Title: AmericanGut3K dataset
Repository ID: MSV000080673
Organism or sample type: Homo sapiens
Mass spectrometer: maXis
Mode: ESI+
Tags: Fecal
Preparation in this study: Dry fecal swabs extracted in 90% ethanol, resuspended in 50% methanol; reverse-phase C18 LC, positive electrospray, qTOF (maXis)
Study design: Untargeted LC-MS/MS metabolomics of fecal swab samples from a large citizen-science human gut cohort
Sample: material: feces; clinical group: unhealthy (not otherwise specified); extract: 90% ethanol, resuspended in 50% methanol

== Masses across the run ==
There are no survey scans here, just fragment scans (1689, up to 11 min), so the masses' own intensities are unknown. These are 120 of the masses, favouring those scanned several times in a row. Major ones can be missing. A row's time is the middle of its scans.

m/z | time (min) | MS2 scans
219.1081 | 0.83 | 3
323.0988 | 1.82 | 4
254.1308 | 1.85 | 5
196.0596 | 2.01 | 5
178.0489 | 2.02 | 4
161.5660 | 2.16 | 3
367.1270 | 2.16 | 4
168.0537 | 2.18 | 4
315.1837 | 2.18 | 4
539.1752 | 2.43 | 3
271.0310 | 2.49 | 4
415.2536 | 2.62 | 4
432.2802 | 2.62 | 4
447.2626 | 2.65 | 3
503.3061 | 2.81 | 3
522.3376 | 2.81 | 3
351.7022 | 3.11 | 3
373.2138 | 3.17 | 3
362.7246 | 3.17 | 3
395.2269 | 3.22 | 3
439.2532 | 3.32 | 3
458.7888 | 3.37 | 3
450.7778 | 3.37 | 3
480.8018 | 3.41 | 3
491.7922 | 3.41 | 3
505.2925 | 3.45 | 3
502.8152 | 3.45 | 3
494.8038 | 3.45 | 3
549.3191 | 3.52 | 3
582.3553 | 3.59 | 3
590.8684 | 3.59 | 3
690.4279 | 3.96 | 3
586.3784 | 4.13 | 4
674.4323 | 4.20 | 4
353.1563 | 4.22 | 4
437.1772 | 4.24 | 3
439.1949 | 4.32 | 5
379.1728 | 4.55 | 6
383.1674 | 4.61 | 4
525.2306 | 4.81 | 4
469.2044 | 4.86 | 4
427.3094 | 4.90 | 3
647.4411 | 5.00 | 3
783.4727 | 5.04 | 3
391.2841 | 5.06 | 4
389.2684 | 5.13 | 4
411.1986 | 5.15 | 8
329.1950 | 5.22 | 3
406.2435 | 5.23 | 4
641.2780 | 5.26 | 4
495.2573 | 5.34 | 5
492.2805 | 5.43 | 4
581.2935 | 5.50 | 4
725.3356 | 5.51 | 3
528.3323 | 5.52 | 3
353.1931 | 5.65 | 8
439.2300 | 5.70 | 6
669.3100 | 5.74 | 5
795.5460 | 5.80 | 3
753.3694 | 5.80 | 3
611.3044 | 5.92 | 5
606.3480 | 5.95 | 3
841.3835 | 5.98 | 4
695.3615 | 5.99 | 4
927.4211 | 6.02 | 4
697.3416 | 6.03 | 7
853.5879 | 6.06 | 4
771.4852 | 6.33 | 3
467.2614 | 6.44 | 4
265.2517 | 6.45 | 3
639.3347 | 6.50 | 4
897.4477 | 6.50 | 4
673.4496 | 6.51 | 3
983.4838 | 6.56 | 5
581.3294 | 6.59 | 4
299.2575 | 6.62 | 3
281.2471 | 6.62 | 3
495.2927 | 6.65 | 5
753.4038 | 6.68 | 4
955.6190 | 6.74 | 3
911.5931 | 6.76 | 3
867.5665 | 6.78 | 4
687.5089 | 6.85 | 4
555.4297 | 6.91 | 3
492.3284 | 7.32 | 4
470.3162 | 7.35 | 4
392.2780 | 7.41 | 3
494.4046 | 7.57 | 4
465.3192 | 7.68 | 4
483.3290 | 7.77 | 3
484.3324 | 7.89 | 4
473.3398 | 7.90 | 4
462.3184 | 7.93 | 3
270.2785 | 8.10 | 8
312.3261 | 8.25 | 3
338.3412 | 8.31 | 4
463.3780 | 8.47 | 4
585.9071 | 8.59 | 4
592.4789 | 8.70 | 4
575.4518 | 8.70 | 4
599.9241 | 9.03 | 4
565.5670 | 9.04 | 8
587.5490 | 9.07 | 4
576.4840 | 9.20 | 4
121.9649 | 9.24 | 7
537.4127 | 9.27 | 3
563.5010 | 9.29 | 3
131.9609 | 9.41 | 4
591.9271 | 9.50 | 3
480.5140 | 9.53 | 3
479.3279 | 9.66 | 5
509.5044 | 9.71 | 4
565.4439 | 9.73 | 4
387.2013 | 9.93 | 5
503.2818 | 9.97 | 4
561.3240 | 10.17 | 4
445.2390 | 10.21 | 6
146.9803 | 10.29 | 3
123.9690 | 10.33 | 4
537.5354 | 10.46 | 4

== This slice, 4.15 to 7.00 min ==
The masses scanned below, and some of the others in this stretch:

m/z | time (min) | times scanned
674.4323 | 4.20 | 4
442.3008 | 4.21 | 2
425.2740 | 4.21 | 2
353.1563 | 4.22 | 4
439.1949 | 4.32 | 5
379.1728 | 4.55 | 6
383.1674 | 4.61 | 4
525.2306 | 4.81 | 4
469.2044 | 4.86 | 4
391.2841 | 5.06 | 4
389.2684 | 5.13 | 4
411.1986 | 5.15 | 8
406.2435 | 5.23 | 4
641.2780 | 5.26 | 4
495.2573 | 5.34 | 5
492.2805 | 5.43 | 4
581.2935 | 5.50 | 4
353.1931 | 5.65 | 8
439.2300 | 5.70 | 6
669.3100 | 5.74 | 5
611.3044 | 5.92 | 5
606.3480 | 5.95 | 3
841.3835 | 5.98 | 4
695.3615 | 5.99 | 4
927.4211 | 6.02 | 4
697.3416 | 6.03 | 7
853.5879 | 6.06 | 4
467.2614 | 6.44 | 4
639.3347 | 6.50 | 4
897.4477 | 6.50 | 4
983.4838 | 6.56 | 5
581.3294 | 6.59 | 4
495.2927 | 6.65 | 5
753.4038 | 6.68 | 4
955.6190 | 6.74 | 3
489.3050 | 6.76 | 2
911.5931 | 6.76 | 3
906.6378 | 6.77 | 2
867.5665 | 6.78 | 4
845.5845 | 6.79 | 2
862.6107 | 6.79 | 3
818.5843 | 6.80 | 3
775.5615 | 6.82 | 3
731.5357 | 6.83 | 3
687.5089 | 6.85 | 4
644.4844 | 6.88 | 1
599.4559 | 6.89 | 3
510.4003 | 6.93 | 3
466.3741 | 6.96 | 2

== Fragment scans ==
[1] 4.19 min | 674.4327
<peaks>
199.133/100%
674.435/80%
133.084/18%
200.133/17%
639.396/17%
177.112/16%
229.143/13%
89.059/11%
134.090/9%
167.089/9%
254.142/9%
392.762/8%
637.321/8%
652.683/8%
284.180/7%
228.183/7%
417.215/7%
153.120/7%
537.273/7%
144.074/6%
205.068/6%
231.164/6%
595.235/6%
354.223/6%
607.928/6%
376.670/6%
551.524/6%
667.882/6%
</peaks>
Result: Likely formula C31H60O14 ([M+NH4]+, ion C31H64NO14+). This scan alone may not settle the call.
Peak formulas, by exact mass:
- 674.435 precursor
- 639.396 C31H59O13+ loss of H2O + NH3
- 229.143 C12H21O4+
- 199.133 C11H19O3+
- 89.059 C4H9O2+

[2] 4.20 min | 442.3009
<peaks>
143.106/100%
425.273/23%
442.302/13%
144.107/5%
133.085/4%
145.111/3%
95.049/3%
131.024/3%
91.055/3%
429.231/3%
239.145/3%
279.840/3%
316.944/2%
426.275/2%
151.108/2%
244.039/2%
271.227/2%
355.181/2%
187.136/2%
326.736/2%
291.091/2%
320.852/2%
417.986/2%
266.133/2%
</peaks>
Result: Ion formula probably C20H44NO9+. Another ion of the same compound would help confirm this.
Peak formulas, by exact mass:
- 442.302 precursor
- 425.273 C20H41O9+ loss of NH3
- 143.106 C8H15O2+
- 133.085 C6H13O3+

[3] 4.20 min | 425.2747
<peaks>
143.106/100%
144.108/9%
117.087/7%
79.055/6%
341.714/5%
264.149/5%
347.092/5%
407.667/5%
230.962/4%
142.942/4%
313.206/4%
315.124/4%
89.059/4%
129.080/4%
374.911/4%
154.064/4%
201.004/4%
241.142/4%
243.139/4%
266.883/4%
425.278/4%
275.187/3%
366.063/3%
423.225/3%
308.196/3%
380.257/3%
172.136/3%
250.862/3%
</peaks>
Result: Ion formula probably C20H41O9+.
Peak formulas, by exact mass:
- 425.278 precursor
- 143.106 C8H15O2+
- 89.059 C4H9O2+
- 79.055 C6H7+
Structure candidates for C20H40O9 [M+H]+, most likely first:
- CCOC(=O)CCCCCOCCOCCOCCOCCOCCOCCO (0.04)
- CCCCC(OCCOCCOCCOCCOCCOCCO)C(=O)OCC (0.04)
- CCCCOCC1(OCCOCCO)COCCOCCOCCOCCOC1 (0.03)
- CCCCOCC1(OCCO)COCCOCCOCCOCCOCCOC1 (0.03)
- something else (0.86)

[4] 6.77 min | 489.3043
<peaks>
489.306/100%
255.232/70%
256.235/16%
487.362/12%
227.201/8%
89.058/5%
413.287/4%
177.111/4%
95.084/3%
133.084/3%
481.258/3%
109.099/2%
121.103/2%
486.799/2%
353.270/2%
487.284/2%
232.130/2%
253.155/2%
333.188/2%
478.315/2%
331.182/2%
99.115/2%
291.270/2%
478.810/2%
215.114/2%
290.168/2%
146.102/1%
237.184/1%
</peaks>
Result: Ion formula probably C25H45O9+. The call may need more than this one scan.
Peak formulas, by exact mass:
- 489.306 precursor
- 413.287 C23H41O6+ loss of C2H4O3
- 255.232 C16H31O2+
- 227.201 C14H27O2+

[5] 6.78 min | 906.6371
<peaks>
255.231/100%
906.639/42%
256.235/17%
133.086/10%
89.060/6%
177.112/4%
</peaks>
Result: Likely CCCCCCCCCCCCCC(=O)OCCOCCOCCOCCOCCOCCOCCOCCOCCOCCOCCOCCOCCOCCOCCO or a close isomer (C44H88O17, [M+NH4]+).
Peak formulas, by exact mass:
- 906.639 precursor
- 255.231 C16H31O2+
- 133.086 C6H13O3+
- 89.060 C4H9O2+

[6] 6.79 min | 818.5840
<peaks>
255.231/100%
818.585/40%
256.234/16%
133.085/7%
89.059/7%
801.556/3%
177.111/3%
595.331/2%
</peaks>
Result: Likely CCCCCCCCCCCCCC(=O)OCCOCCOCCOCCOCCOCCOCCOCCOCCOCCOCCOCCOCCO or a close isomer (C40H80O15, [M+NH4]+). Likely class: Fatty Acyls.
Peak formulas, by exact mass:
- 818.585 precursor
- 255.231 C16H31O2+
- 133.085 C6H13O3+
- 89.059 C4H9O2+

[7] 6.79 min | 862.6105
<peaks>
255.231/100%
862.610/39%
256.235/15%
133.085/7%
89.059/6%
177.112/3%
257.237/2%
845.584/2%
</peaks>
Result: Likely CCCCCCCCCCCCCC(=O)OCCOCCOCCOCCOCCOCCOCCOCCOCCOCCOCCOCCOCCOCCO or a close isomer (C42H84O16, [M+NH4]+).
Peak formulas, by exact mass:
- 862.610 precursor
- 255.231 C16H31O2+
- 133.085 C6H13O3+
- 89.059 C4H9O2+

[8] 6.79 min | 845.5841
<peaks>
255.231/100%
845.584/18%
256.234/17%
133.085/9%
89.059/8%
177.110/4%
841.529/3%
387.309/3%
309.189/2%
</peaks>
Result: Elutes with scan 7, and the two masses fit one molecule, C42H84O16, as [M+NH4]+ there and [M+H]+ here. [M+H]+ of C42H84O16; a weak lead is CCCCCCCCCCCCCC(=O)OCCOCCOCCOCCOCCOCCOCCOCCOCCOCCOCCOCCOCCOCCO or something close to it.
Peak formulas, by exact mass:
- 845.584 precursor
- 255.231 C16H31O2+
- 133.085 C6H13O3+
- 89.059 C4H9O2+

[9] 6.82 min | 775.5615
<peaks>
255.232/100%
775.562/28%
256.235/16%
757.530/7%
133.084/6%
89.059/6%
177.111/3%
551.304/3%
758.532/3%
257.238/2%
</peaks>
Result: Ion formula probably C39H81O14+. What was isolated is the M+2 isotope of that ion.

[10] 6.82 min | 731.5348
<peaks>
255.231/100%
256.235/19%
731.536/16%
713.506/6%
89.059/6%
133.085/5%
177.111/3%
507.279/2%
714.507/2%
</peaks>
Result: Ion formula probably C37H77O13+. What was isolated is the M+2 isotope of that ion.

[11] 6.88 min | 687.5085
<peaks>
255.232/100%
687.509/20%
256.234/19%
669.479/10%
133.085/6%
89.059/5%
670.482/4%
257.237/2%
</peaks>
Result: Ion formula probably C35H73O12+. What was isolated is the M+2 isotope of that ion.

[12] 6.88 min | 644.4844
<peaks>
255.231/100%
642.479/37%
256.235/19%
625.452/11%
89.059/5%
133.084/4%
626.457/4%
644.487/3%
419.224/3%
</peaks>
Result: Ion formula probably C34H71KNO7+. Another ion of the same compound would help confirm this.
Peak formulas, by exact mass:
- 644.487 precursor
- 255.231 C16H31O2+

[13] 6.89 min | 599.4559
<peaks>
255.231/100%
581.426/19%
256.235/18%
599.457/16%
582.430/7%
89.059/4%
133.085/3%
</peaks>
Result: Ion formula probably C31H65O10+. What was isolated is the M+2 isotope of that ion.

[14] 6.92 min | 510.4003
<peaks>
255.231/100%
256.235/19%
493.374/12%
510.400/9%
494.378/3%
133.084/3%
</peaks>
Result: [M+NH4]+ of C26H52O8; a weak lead is CCCCCCCCCCCCCC(=O)OCCOCCOCCOCCOCCOCCO or something close to it.
Peak formulas, by exact mass:
- 510.400 precursor
- 493.374 C26H53O8+ loss of NH3
- 255.231 C16H31O2+

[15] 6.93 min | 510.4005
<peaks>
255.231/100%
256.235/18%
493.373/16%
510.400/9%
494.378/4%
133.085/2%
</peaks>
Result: [M+NH4]+ of C26H52O8; a weak lead is CCCCCCCCCCCCCC(=O)OCCOCCOCCOCCOCCOCCO or something close to it. Likely class: Fatty Acyls.
Peak formulas, by exact mass:
- 510.400 precursor
- 493.373 C26H53O8+ loss of NH3
- 255.231 C16H31O2+

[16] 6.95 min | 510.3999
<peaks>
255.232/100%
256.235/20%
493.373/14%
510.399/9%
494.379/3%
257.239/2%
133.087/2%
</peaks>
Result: [M+NH4]+ of C26H52O8; a weak lead is CCCCCCCCCCCCCC(=O)OCCOCCOCCOCCOCCOCCO or something close to it.
Peak formulas, by exact mass:
- 510.399 precursor
- 493.373 C26H53O8+ loss of NH3
- 255.232 C16H31O2+

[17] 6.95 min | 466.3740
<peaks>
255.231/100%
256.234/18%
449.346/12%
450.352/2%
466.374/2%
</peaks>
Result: [M+NH4]+ of C24H48O7; a weak lead is CCCCCCCCCCCCCC(=O)OCCOCCOCCOCCOCCO or something close to it.
Peak formulas, by exact mass:
- 466.374 precursor
- 449.346 C24H49O7+ loss of NH3
- 255.231 C16H31O2+

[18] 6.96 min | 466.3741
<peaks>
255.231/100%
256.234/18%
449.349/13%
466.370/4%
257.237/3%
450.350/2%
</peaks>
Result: [M+NH4]+ of C24H48O7; a weak lead is CCCCCCCCCCCCCC(=O)OCCOCCOCCOCCOCCO or something close to it. Likely class: Fatty Acyls.
Peak formulas, by exact mass:
- 466.370 precursor
- 449.349 C24H49O7+ loss of NH3
- 255.231 C16H31O2+

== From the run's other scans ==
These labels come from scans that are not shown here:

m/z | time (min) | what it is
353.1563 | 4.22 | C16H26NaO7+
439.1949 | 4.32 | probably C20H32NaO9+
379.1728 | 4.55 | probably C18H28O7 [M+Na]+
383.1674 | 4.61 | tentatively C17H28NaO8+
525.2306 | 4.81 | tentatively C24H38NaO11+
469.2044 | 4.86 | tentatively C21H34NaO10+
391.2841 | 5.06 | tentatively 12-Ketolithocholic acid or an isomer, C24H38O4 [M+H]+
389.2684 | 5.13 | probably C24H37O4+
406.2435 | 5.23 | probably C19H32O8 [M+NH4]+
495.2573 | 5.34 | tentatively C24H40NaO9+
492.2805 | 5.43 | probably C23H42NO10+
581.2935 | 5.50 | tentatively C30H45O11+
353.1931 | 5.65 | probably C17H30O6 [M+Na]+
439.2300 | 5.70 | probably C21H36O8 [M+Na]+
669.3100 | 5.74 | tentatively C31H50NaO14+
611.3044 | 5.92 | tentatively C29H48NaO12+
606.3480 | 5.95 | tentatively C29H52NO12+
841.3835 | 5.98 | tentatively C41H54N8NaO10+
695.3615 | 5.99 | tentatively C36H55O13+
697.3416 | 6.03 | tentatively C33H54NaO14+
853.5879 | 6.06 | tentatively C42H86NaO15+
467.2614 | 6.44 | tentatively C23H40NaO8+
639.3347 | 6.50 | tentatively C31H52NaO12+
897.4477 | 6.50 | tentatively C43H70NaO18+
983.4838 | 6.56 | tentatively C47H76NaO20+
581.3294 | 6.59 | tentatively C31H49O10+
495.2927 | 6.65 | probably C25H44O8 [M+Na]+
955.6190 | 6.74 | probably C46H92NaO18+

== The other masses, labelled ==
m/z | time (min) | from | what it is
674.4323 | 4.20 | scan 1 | probably C31H60O14 [M+NH4]+, in a PEG-type series, so probably a contaminant
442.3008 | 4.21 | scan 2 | tentatively C20H44NO9+
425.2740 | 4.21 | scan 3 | tentatively C20H41O9+, in a PEG-type series, so probably a contaminant
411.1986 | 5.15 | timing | probably [M+Na]+ of the molecule that gives 406.2435 (C19H32O8)
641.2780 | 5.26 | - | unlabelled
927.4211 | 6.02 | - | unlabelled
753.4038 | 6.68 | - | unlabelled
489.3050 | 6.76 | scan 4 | tentatively C25H45O9+
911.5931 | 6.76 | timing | probably [M+Na]+ of the molecule that gives 906.6378 (C44H88O17), usually a lab contaminant
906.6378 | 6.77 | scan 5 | likely CCCCCCCCCCCCCC(=O)OCCOCCOCCOCCOCCOCCOCCOCCOCCOCCOCCOCCOCCOCCOCCO or an isomer, C44H88O17 [M+NH4]+, usually a lab contaminant
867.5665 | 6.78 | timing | probably [M+Na]+ of the molecule that gives 862.6107 (C42H84O16), usually a lab contaminant
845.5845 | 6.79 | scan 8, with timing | probably [M+H]+ of the molecule that gives 862.6107 (C42H84O16), usually a lab contaminant
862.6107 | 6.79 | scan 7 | likely CCCCCCCCCCCCCC(=O)OCCOCCOCCOCCOCCOCCOCCOCCOCCOCCOCCOCCOCCOCCO or an isomer, C42H84O16 [M+NH4]+, usually a lab contaminant
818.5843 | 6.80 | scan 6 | likely CCCCCCCCCCCCCC(=O)OCCOCCOCCOCCOCCOCCOCCOCCOCCOCCOCCOCCOCCO or an isomer, C40H80O15 [M+NH4]+, usually a lab contaminant
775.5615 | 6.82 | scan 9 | perhaps an isotope peak of C39H81O14+
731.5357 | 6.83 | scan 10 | perhaps an isotope peak of C37H77O13+
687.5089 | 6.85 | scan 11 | perhaps an isotope peak of C35H73O12+
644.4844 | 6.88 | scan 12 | tentatively C34H71KNO7+
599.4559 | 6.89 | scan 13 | perhaps an isotope peak of C31H65O10+
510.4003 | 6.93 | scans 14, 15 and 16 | tentatively CCCCCCCCCCCCCC(=O)OCCOCCOCCOCCOCCOCCO or an isomer, C26H52O8 [M+NH4]+, usually a lab contaminant
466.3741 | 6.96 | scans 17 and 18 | tentatively CCCCCCCCCCCCCC(=O)OCCOCCOCCOCCOCCO or an isomer, C24H48O7 [M+NH4]+, usually a lab contaminant

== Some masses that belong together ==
- At 5.23 min, 2 masses probably come from one molecule, C19H32O8: 406.2435 [M+NH4]+ and 411.1986 [M+Na]+.
- At 6.77 min, 2 masses probably come from one molecule, likely CCCCCCCCCCCCCC(=O)OCCOCCOCCOCCOCCOCCOCCOCCOCCOCCOCCOCCOCCOCCOCCO or an isomer (C44H88O17), usually a lab contaminant: 906.6378 [M+NH4]+ and 911.5931 [M+Na]+.
- At 6.79 min, 3 masses probably come from one molecule, likely CCCCCCCCCCCCCC(=O)OCCOCCOCCOCCOCCOCCOCCOCCOCCOCCOCCOCCOCCOCCO or an isomer (C42H84O16), usually a lab contaminant: 862.6107 [M+NH4]+, 845.5845 [M+H]+ and 867.5665 [M+Na]+.